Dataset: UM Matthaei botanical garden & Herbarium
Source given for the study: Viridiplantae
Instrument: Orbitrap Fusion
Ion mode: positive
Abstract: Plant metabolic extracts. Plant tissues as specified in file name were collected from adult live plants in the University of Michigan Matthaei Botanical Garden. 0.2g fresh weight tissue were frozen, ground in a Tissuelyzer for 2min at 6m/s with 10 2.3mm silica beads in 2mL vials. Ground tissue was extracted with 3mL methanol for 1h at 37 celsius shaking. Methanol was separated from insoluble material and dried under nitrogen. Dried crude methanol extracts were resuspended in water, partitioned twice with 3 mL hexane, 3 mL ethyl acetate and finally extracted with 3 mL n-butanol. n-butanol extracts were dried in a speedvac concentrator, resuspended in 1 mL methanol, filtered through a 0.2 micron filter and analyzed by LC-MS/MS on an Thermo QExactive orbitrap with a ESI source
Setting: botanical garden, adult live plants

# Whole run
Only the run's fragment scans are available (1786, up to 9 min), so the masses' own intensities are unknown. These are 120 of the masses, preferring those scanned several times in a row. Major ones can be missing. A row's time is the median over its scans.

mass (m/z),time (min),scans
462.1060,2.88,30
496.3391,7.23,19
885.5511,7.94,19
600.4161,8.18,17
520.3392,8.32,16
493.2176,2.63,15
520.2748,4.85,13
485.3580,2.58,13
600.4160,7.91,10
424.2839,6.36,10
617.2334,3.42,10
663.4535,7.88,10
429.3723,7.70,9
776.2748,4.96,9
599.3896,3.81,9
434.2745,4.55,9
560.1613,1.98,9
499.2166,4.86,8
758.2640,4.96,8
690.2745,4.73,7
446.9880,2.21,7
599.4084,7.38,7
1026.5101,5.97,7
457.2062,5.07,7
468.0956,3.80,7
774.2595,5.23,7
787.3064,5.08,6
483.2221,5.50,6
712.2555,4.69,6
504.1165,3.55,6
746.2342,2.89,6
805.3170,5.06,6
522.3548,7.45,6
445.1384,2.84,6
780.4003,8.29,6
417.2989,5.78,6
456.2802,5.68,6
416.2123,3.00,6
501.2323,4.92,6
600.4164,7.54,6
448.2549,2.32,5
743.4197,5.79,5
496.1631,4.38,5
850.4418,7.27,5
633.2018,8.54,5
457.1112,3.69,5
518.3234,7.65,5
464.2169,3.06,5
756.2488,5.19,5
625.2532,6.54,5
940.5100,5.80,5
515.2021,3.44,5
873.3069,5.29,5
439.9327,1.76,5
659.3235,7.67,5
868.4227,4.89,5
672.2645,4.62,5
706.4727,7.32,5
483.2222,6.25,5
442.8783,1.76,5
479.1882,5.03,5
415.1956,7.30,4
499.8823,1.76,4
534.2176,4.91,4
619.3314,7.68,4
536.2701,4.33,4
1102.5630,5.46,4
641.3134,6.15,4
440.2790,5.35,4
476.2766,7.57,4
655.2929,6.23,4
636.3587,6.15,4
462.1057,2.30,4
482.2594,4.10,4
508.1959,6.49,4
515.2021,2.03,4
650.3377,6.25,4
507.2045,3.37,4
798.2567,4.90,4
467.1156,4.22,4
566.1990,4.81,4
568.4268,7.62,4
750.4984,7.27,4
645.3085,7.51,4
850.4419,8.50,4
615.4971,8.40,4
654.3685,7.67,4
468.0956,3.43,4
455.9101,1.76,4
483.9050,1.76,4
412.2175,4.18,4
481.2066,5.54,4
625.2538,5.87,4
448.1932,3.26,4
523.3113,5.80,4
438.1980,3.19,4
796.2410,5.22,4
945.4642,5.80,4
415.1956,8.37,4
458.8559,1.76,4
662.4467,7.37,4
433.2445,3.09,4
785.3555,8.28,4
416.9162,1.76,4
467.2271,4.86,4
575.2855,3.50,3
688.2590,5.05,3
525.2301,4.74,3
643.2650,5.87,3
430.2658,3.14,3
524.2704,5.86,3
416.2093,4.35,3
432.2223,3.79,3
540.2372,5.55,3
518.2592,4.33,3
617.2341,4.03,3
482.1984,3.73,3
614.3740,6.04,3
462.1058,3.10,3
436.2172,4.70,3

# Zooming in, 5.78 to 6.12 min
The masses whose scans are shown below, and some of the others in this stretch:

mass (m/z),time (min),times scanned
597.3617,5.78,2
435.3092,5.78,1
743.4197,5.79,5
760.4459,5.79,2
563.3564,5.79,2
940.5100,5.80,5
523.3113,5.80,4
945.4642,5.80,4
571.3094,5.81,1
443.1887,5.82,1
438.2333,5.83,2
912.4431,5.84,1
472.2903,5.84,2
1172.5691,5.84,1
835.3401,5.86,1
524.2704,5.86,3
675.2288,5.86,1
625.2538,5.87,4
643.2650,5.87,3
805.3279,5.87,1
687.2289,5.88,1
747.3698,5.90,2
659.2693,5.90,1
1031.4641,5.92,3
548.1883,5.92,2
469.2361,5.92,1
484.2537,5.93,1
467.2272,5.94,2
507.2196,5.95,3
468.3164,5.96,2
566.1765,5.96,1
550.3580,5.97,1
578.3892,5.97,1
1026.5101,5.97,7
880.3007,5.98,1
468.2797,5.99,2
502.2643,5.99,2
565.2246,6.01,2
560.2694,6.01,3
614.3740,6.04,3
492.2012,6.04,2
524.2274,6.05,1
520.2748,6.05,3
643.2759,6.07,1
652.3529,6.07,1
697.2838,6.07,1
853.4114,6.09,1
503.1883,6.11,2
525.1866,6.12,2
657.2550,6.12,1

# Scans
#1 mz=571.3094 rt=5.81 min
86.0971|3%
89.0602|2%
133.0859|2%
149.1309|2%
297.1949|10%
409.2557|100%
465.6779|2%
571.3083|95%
Tentative composition C28H44N4NaO7+.
Chance of each structure for C28H44N4O7 [M+Na]+: CC(C)c1[nH]nc(OC2OC(CO)C(O)C(O)C2O)c1Cc1ccc(CCCC(=O)NCCCN(C)C)cc1 (20%); not listed (80%)

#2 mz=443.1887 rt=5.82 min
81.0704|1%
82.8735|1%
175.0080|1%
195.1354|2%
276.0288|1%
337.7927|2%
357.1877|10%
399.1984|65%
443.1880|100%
Likely formula C19H32O10 ([M+Na]+, ion C19H32NaO10+).

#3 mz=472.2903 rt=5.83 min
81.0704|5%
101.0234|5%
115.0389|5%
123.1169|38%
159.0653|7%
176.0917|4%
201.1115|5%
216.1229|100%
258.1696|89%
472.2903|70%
Formula candidates: C24H42NO8+ 0.78. Small ions: 159.0653 C7H11O4+, 123.1169 C9H15+, 101.0234 C4H5O3+.

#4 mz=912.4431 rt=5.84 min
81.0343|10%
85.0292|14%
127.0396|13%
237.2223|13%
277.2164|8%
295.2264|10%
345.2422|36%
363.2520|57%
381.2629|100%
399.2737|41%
No confident match or formula.

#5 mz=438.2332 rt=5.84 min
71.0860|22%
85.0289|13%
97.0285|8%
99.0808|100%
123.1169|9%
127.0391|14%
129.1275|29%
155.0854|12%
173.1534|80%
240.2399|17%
Appears at about the same time as scan 2, and together they fit one molecule, C19H32O10, as [M+Na]+ there and [M+NH4]+ here. So this ion is probably C19H36NO10+.

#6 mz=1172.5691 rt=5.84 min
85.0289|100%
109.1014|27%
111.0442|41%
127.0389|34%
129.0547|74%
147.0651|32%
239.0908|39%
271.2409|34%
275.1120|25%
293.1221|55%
Small ions: 147.0651 C6H11O4+, 129.0547 C6H9O3+, 127.0389 C6H7O3+, 111.0442 C6H7O2+, 85.0289 C4H5O2+.

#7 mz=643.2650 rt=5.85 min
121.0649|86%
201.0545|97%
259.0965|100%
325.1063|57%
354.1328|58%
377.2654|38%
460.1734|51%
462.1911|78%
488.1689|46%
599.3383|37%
Likely formula C36H38N2O9 ([M+H]+, ion C36H39N2O9+).

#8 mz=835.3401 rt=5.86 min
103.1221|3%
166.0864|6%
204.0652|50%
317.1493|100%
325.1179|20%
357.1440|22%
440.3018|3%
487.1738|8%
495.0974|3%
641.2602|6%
Tentative composition C42H51N4O14+.

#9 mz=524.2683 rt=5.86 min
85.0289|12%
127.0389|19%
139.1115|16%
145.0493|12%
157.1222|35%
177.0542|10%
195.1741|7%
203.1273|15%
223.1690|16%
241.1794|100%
Likely formula C23H38O12 ([M+NH4]+, ion C23H42NO12+).

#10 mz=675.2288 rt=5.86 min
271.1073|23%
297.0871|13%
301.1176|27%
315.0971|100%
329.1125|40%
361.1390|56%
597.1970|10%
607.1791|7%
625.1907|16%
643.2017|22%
Likely formula C34H34N4O11 ([M+H]+, ion C34H35N4O11+).

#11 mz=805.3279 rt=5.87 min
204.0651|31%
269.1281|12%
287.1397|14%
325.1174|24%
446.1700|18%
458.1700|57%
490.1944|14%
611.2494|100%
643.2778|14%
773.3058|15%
[M+H]+ of C41H48N4O13. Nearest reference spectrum Ep-PxB-5, C=CC1=C(C)C(=Cc2[nH]c(C3c4[nH]c(Cc5[nH]c(C=O)c(C)c5CCOC5OC(CO)C(O)C(O)C5O)c(C)c4C(=O)C3C(=O)OC)c(CCC(=O)O)c2C)NC1=O; the fit is partial, so an isomer is as likely.

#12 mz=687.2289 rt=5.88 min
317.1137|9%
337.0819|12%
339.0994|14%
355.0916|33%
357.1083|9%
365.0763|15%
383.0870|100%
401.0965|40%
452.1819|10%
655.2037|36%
Elutes with scan 7, and together they fit one molecule, C36H38N2O9, as [M+H]+ there and [M+2Na-H]+ here. From this scan alone: Likely formula C35H34N4O11 ([M+H]+, ion C35H35N4O11+).

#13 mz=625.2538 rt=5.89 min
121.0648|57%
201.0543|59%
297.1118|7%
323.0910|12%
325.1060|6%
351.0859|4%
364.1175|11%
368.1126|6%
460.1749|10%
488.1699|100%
Appears at about the same time as scan 7, and together they fit one molecule, C36H38N2O9, as [M+H]+ there and [M+H-H2O]+ here. The ion is then C36H37N2O8+.
Chance of each structure for C36H36N2O8 [M+H]+: Cannabisin D, COc1cc(C2c3cc(O)c(OC)cc3C=C(C(=O)NCCc3ccc(O)cc3)C2C(=O)NCCc2ccc(O)cc2)ccc1O (10%); Grossamide or its isomer, COc1cc(C2Oc3c(OC)cc(C=CC(=O)NCCc4ccc(O)cc4)cc3C2C(=O)NCCc2ccc(O)cc2)ccc1O (9%); Heliotropamide, COc1cc(C=C2C(=O)N(CCc3ccc(O)cc3)C(c3ccc(O)c(OC)c3)C2C(=O)NCCc2ccc(O)cc2)ccc1O (5%); COc1cc(C=C(C(=O)NCCc2ccc(O)cc2)C(=Cc2ccc(O)c(OC)c2)C(=O)NCCc2ccc(O)cc2)ccc1O (5%); COc1cc(C2c3cc(O)c(OC)cc3C(=CC(=O)NCCc3ccc(O)cc3)C2C(=O)NCCc2ccc(O)cc2)ccc1O (5%); not listed (66%)

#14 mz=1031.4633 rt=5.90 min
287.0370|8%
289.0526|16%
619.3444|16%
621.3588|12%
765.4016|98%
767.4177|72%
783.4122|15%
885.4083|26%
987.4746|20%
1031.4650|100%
[M+Na]+ of C47H76O23; probably Nicotianoside IV, C=CC(C)(CCC=C(C)CCC=C(C)CCC=C(C)COC1OC(CO)C(OC2OC(C)C(O)C(O)C2O)C(O)C1O)OC1OC(COC(=O)CC(=O)O)C(OC2OC(C)C(O)C(O)C2O)C(O)C1O or a near isomer.

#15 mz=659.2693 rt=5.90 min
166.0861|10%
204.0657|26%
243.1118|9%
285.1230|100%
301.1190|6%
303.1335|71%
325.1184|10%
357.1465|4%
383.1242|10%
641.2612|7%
Assigned product ions: 383.1242 C20H19N2O6+, 303.1335 C16H19N2O4+, 285.1230 C16H17N2O3+, 204.0657 C11H10NO3+. Likely formula C35H38N4O9 ([M+H]+, ion C35H39N4O9+).
Chance of each structure for C35H38N4O9 [M+H]+: COC(=O)C1C(=O)c2c([nH]c(Cc3[nH]c(C=O)c(C)c3CCO)c2C)C1c1[nH]c(C=C2NC(=O)C(C3CO3)=C2C)c(C)c1CCC(=O)O (in silico) (20%); not listed (80%)

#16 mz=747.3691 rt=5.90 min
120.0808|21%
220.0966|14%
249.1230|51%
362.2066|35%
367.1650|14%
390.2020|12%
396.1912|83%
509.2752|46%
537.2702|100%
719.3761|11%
Mass differences fit CO to 719.3761. Small ions: 120.0808 C8H10N+. Often a marker: 120.0808 (phenylalanine immonium); isomers are possible.

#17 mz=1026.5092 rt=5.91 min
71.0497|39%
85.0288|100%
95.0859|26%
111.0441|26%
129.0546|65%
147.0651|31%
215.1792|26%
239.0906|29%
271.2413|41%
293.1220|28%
Comes out with scan 14, and together they fit one molecule, C47H76O23, as [M+Na]+ there and [M+NH4]+ here. Going by this scan only: [M+NH4]+ of C47H76O23; a weak lead is C=CC(C)(CCC=C(C)CCC=C(C)CCC=C(C)COC1OC(COC(=O)CC(=O)O)C(OC2OC(C)C(O)C(O)C2O)C(O)C1O)OC1OC(CO)C(OC2OC(C)C(O)C(O)C2O)C(O)C1O or something close to it. Likely class: Prenol lipids.
Chance of each structure for C47H76O23 [M+NH4]+: C=CC(C)(CCC=C(C)CCC=C(C)CCC=C(C)COC1OC(COC(=O)CC(=O)O)C(OC2OC(C)C(O)C(O)C2O)C(O)C1O)OC1OC(CO)C(OC2OC(C)C(O)C(O)C2O)C(O)C1O (40%); Nicotianoside IV, C=CC(C)(CCC=C(C)CCC=C(C)CCC=C(C)COC1OC(CO)C(OC2OC(C)C(O)C(O)C2O)C(O)C1O)OC1OC(COC(=O)CC(=O)O)C(OC2OC(C)C(O)C(O)C2O)C(O)C1O (14%); not listed (46%)

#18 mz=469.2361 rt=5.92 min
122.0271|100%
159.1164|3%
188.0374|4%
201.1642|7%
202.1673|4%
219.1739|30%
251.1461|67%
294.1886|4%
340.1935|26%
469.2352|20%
Formula candidates: C23H37N2O6S+ 0.77. Mass differences fit C5H7NO3 to 340.1935.

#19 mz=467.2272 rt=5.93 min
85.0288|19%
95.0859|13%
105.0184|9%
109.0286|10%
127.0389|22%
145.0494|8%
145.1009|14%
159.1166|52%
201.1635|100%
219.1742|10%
Peaks explained: 201.1635 C15H21+, 159.1166 C12H15+, 127.0389 C6H7O3+. Ion formula C24H35O9+; adduct and structure open.

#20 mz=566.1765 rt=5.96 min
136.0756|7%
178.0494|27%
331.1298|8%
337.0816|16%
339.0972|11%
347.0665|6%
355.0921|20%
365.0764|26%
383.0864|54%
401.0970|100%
Formula candidates: C28H28N3O10+ 0.24. Small ions: 136.0756 C8H10NO+.

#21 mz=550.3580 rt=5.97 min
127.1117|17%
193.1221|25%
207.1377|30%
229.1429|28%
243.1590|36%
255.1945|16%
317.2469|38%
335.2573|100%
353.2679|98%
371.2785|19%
Likely formula C27H48O10 ([M+NH4]+, ion C27H52NO10+).

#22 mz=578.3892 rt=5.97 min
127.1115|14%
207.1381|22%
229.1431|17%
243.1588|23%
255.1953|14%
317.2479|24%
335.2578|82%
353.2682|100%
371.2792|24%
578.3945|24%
Small ions: 127.1115 C8H15O+.

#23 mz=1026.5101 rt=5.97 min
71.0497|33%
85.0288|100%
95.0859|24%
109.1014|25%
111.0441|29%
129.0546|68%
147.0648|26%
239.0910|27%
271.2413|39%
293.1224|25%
Appears at about the same time as scan 14, and together they fit one molecule, C47H76O23, as [M+Na]+ there and [M+NH4]+ here. From this scan alone: [M+NH4]+ of C47H76O23; a weak lead is C=CC(C)(CCC=C(C)CCC=C(C)CCC=C(C)COC1OC(COC(=O)CC(=O)O)C(OC2OC(C)C(O)C(O)C2O)C(O)C1O)OC1OC(CO)C(OC2OC(C)C(O)C(O)C2O)C(O)C1O or something close to it. Likely class: Prenol lipids.
Chance of each structure for C47H76O23 [M+NH4]+: C=CC(C)(CCC=C(C)CCC=C(C)CCC=C(C)COC1OC(COC(=O)CC(=O)O)C(OC2OC(C)C(O)C(O)C2O)C(O)C1O)OC1OC(CO)C(OC2OC(C)C(O)C(O)C2O)C(O)C1O (40%); Nicotianoside IV, C=CC(C)(CCC=C(C)CCC=C(C)CCC=C(C)COC1OC(CO)C(OC2OC(C)C(O)C(O)C2O)C(O)C1O)OC1OC(COC(=O)CC(=O)O)C(OC2OC(C)C(O)C(O)C2O)C(O)C1O (14%); not listed (46%)

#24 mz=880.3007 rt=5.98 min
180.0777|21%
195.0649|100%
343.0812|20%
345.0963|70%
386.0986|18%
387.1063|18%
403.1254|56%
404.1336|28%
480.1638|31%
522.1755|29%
No confident match or formula.

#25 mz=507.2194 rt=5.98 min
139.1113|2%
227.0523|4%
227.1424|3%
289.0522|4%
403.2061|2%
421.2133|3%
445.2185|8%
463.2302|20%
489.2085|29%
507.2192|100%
Likely formula C24H36O10 ([M+Na]+, ion C24H36NaO10+).

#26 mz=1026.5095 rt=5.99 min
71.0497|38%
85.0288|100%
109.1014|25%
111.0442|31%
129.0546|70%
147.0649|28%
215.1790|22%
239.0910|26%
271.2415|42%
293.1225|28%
Appears at about the same time as scan 14, and together they fit one molecule, C47H76O23, as [M+Na]+ there and [M+NH4]+ here. From this scan alone: [M+NH4]+ of C47H76O23; a weak lead is C=CC(C)(CCC=C(C)CCC=C(C)CCC=C(C)COC1OC(COC(=O)CC(=O)O)C(OC2OC(C)C(O)C(O)C2O)C(O)C1O)OC1OC(CO)C(OC2OC(C)C(O)C(O)C2O)C(O)C1O or something close to it.
Chance of each structure for C47H76O23 [M+NH4]+: C=CC(C)(CCC=C(C)CCC=C(C)CCC=C(C)COC1OC(COC(=O)CC(=O)O)C(OC2OC(C)C(O)C(O)C2O)C(O)C1O)OC1OC(CO)C(OC2OC(C)C(O)C(O)C2O)C(O)C1O (40%); Nicotianoside IV, C=CC(C)(CCC=C(C)CCC=C(C)CCC=C(C)COC1OC(CO)C(OC2OC(C)C(O)C(O)C2O)C(O)C1O)OC1OC(COC(=O)CC(=O)O)C(OC2OC(C)C(O)C(O)C2O)C(O)C1O (14%); not listed (46%)

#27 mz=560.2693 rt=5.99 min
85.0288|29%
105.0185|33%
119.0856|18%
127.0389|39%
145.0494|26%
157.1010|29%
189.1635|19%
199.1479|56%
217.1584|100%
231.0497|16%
Peaks explained: 217.1584 C15H21O+, 199.1479 C15H19+. Likely formula C26H38O12 ([M+NH4]+, ion C26H42NO12+).

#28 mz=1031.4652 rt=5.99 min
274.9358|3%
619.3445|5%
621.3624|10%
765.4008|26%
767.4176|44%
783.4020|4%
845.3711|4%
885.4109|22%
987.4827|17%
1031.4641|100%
Fragment formulas: 783.4020 C36H63O18+, 767.4176 C38H64NaO14+, 765.4008 C38H62NaO14+, 619.3445 C32H52NaO10+. [M+Na]+ of C47H76O23; probably Nicotianoside IV, C=CC(C)(CCC=C(C)CCC=C(C)CCC=C(C)COC1OC(CO)C(OC2OC(C)C(O)C(O)C2O)C(O)C1O)OC1OC(COC(=O)CC(=O)O)C(OC2OC(C)C(O)C(O)C2O)C(O)C1O or a near isomer.

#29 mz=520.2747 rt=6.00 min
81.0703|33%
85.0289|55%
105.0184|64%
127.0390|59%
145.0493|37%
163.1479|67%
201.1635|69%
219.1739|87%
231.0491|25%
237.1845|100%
Assigned product ions: 237.1845 C15H25O2+, 219.1739 C15H23O+. Ion formula C24H42NO11+; adduct and structure open.

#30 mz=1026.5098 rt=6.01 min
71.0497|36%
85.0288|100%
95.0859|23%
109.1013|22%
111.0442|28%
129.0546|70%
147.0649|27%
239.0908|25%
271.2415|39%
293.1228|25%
Elutes with scan 14, and the two masses fit one molecule, C47H76O23, as [M+Na]+ there and [M+NH4]+ here. Without that clue: Assigned ions: 271.2415 C20H31+, 147.0649 C6H11O4+, 129.0546 C6H9O3+, 111.0442 C6H7O2+, 85.0288 C4H5O2+, 71.0497 C4H7O+. [M+NH4]+ of C47H76O23; a weak lead is C=CC(C)(CCC=C(C)CCC=C(C)CCC=C(C)COC1OC(COC(=O)CC(=O)O)C(OC2OC(C)C(O)C(O)C2O)C(O)C1O)OC1OC(CO)C(OC2OC(C)C(O)C(O)C2O)C(O)C1O or something close to it. Likely class: Prenol lipids.
Chance of each structure for C47H76O23 [M+NH4]+: C=CC(C)(CCC=C(C)CCC=C(C)CCC=C(C)COC1OC(COC(=O)CC(=O)O)C(OC2OC(C)C(O)C(O)C2O)C(O)C1O)OC1OC(CO)C(OC2OC(C)C(O)C(O)C2O)C(O)C1O (40%); Nicotianoside IV, C=CC(C)(CCC=C(C)CCC=C(C)CCC=C(C)COC1OC(CO)C(OC2OC(C)C(O)C(O)C2O)C(O)C1O)OC1OC(COC(=O)CC(=O)O)C(OC2OC(C)C(O)C(O)C2O)C(O)C1O (14%); not listed (46%)

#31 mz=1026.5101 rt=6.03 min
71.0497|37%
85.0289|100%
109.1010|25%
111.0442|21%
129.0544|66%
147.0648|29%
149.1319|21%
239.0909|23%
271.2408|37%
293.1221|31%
Appears at about the same time as scan 14, and the two masses fit one molecule, C47H76O23, as [M+Na]+ there and [M+NH4]+ here. From this scan alone: Assigned product ions: 129.0544 C6H9O3+, 85.0289 C4H5O2+, 71.0497 C4H7O+. [M+NH4]+ of C47H76O23; a weak lead is C=CC(C)(CCC=C(C)CCC=C(C)CCC=C(C)COC1OC(COC(=O)CC(=O)O)C(OC2OC(C)C(O)C(O)C2O)C(O)C1O)OC1OC(CO)C(OC2OC(C)C(O)C(O)C2O)C(O)C1O or something close to it.
Chance of each structure for C47H76O23 [M+NH4]+: C=CC(C)(CCC=C(C)CCC=C(C)CCC=C(C)COC1OC(COC(=O)CC(=O)O)C(OC2OC(C)C(O)C(O)C2O)C(O)C1O)OC1OC(CO)C(OC2OC(C)C(O)C(O)C2O)C(O)C1O (40%); Nicotianoside IV, C=CC(C)(CCC=C(C)CCC=C(C)CCC=C(C)COC1OC(CO)C(OC2OC(C)C(O)C(O)C2O)C(O)C1O)OC1OC(COC(=O)CC(=O)O)C(OC2OC(C)C(O)C(O)C2O)C(O)C1O (14%); not listed (46%)

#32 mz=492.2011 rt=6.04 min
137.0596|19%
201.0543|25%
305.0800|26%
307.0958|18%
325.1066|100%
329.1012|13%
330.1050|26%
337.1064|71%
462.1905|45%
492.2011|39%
Tentatively COc1cc(C2Oc3c(OC)cc(C=CC(=O)NCCc4ccc(O)cc4)cc3C2CO)ccc1O (C28H29NO7, [M+H]+).
Chance of each structure for C28H29NO7 [M+H]+: COc1cc(C2Oc3c(OC)cc(C=CC(=O)NCCc4ccc(O)cc4)cc3C2CO)ccc1O (52%); not listed (48%)

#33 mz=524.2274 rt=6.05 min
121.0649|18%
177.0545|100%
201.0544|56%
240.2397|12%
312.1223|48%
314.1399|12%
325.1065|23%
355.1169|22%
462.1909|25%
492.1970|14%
Tentative composition C29H34NO8+.

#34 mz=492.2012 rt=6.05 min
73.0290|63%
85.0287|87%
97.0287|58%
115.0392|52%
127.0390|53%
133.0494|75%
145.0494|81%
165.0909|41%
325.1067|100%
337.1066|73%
Tentatively COc1cc(C2Oc3c(OC)cc(C=CC(=O)NCCc4ccc(O)cc4)cc3C2CO)ccc1O (C28H29NO7, [M+H]+). This scan alone may not settle the call.
Chance of each structure for C28H29NO7 [M+H]+: COc1cc(C2Oc3c(OC)cc(C=CC(=O)NCCc4ccc(O)cc4)cc3C2CO)ccc1O (50%); not listed (50%)

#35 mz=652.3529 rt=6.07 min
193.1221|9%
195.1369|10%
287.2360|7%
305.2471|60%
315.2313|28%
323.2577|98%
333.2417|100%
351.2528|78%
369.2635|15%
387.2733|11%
No confident match or formula.

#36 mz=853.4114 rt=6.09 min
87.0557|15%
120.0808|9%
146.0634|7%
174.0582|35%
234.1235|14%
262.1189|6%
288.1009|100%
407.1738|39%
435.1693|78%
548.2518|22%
Small ions: 120.0808 C8H10N+, 87.0557 C3H7N2O+.

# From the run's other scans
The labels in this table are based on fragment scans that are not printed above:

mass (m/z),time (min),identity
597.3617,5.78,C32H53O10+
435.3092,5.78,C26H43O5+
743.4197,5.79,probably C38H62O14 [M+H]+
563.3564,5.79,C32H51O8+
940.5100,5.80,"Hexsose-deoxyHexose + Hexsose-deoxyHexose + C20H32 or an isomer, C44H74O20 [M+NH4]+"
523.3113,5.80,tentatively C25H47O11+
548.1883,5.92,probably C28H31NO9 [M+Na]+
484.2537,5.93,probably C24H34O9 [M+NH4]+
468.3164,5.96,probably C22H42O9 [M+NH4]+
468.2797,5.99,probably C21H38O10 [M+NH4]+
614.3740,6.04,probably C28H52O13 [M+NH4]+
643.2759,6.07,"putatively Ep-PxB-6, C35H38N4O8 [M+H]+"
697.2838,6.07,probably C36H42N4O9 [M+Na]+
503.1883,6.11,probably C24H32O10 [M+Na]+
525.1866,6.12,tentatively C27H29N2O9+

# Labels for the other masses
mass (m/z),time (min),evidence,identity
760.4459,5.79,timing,probably [M+NH4]+ of the molecule that gives 743.4197 (C38H62O14)
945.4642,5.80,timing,probably [M+Na]+ of the molecule that gives 940.5100 (C44H74O20)
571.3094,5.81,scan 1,tentatively C28H44N4NaO7+
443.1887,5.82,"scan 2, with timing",probably [M+Na]+ of the molecule that gives 438.2333 (C19H32O10)
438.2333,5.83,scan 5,probably C19H32O10 [M+NH4]+
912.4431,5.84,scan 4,unassigned
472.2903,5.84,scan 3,unassigned
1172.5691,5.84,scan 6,unassigned
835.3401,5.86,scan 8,tentatively C42H51N4O14+
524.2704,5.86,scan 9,probably C23H38O12 [M+NH4]+
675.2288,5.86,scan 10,probably C34H34N4O11 [M+H]+
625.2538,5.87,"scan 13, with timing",probably [M+H-H2O]+ of the molecule that gives 643.2650 (C36H38N2O9)
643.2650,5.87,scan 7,probably C36H38N2O9 [M+H]+
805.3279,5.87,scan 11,"tentatively Ep-PxB-5 or an isomer, C41H48N4O13 [M+H]+"
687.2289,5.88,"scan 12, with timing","probably C35H34N4O11 [M+H]+, though it may just be [M+2Na-H]+ of the molecule that gives 643.2650 (C36H38N2O9)"
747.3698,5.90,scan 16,unassigned
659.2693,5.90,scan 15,probably C35H38N4O9 [M+H]+
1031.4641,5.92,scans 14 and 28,"likely Nicotianoside IV or an isomer, C47H76O23 [M+Na]+"
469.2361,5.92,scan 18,unassigned
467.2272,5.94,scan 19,C24H35O9+
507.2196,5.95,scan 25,probably C24H36O10 [M+Na]+
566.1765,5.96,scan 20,unassigned
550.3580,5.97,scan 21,probably C27H48O10 [M+NH4]+
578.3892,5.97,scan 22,unassigned
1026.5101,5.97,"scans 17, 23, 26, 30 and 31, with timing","tentatively C=CC(C)(CCC=C(C)CCC=C(C)CCC=C(C)COC1OC(COC(=O)CC(=O)O)C(OC2OC(C)C(O)C(O)C2O)C(O)C1O)OC1OC(CO)C(OC2OC(C)C(O)C(O)C2O)C(O)C1O or an isomer, C47H76O23 [M+NH4]+, though it may just be [M+NH4]+ of the molecule that gives 1031.4641 (likely Nicotianoside IV or an isomer)"
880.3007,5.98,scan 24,unassigned
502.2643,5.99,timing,probably [M+NH4]+ of the molecule that gives 507.2196 (C24H36O10)
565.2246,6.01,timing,probably [M+Na]+ of the molecule that gives 560.2694 (C26H38O12)
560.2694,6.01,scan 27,probably C26H38O12 [M+NH4]+
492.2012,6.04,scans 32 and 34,"tentatively COc1cc(C2Oc3c(OC)cc(C=CC(=O)NCCc4ccc(O)cc4)cc3C2CO)ccc1O, C28H29NO7 [M+H]+"
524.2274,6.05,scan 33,tentatively C29H34NO8+
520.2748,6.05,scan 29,C24H42NO11+
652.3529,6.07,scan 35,unassigned
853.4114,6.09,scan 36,unassigned
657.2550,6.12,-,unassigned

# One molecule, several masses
- At 5.79 min, 2 masses probably come from one molecule, C38H62O14: 743.4197 [M+H]+ and 760.4459 [M+NH4]+.
- At 5.80 min, 2 masses probably come from one molecule, Hexsose-deoxyHexose + Hexsose-deoxyHexose + C20H32 or an isomer (C44H74O20): 940.5100 [M+NH4]+ and 945.4642 [M+Na]+.
- At 5.83 min, 2 masses probably come from one molecule, C19H32O10: 438.2333 [M+NH4]+ and 443.1887 [M+Na]+.
- At 5.87 min, 2 masses probably come from one molecule, C36H38N2O9: 643.2650 [M+H]+ and 625.2538 [M+H-H2O]+.
- At 5.95 min, 2 masses probably come from one molecule, C24H36O10: 507.2196 [M+Na]+ and 502.2643 [M+NH4]+.
- At 6.01 min, 2 masses probably come from one molecule, C26H38O12: 560.2694 [M+NH4]+ and 565.2246 [M+Na]+.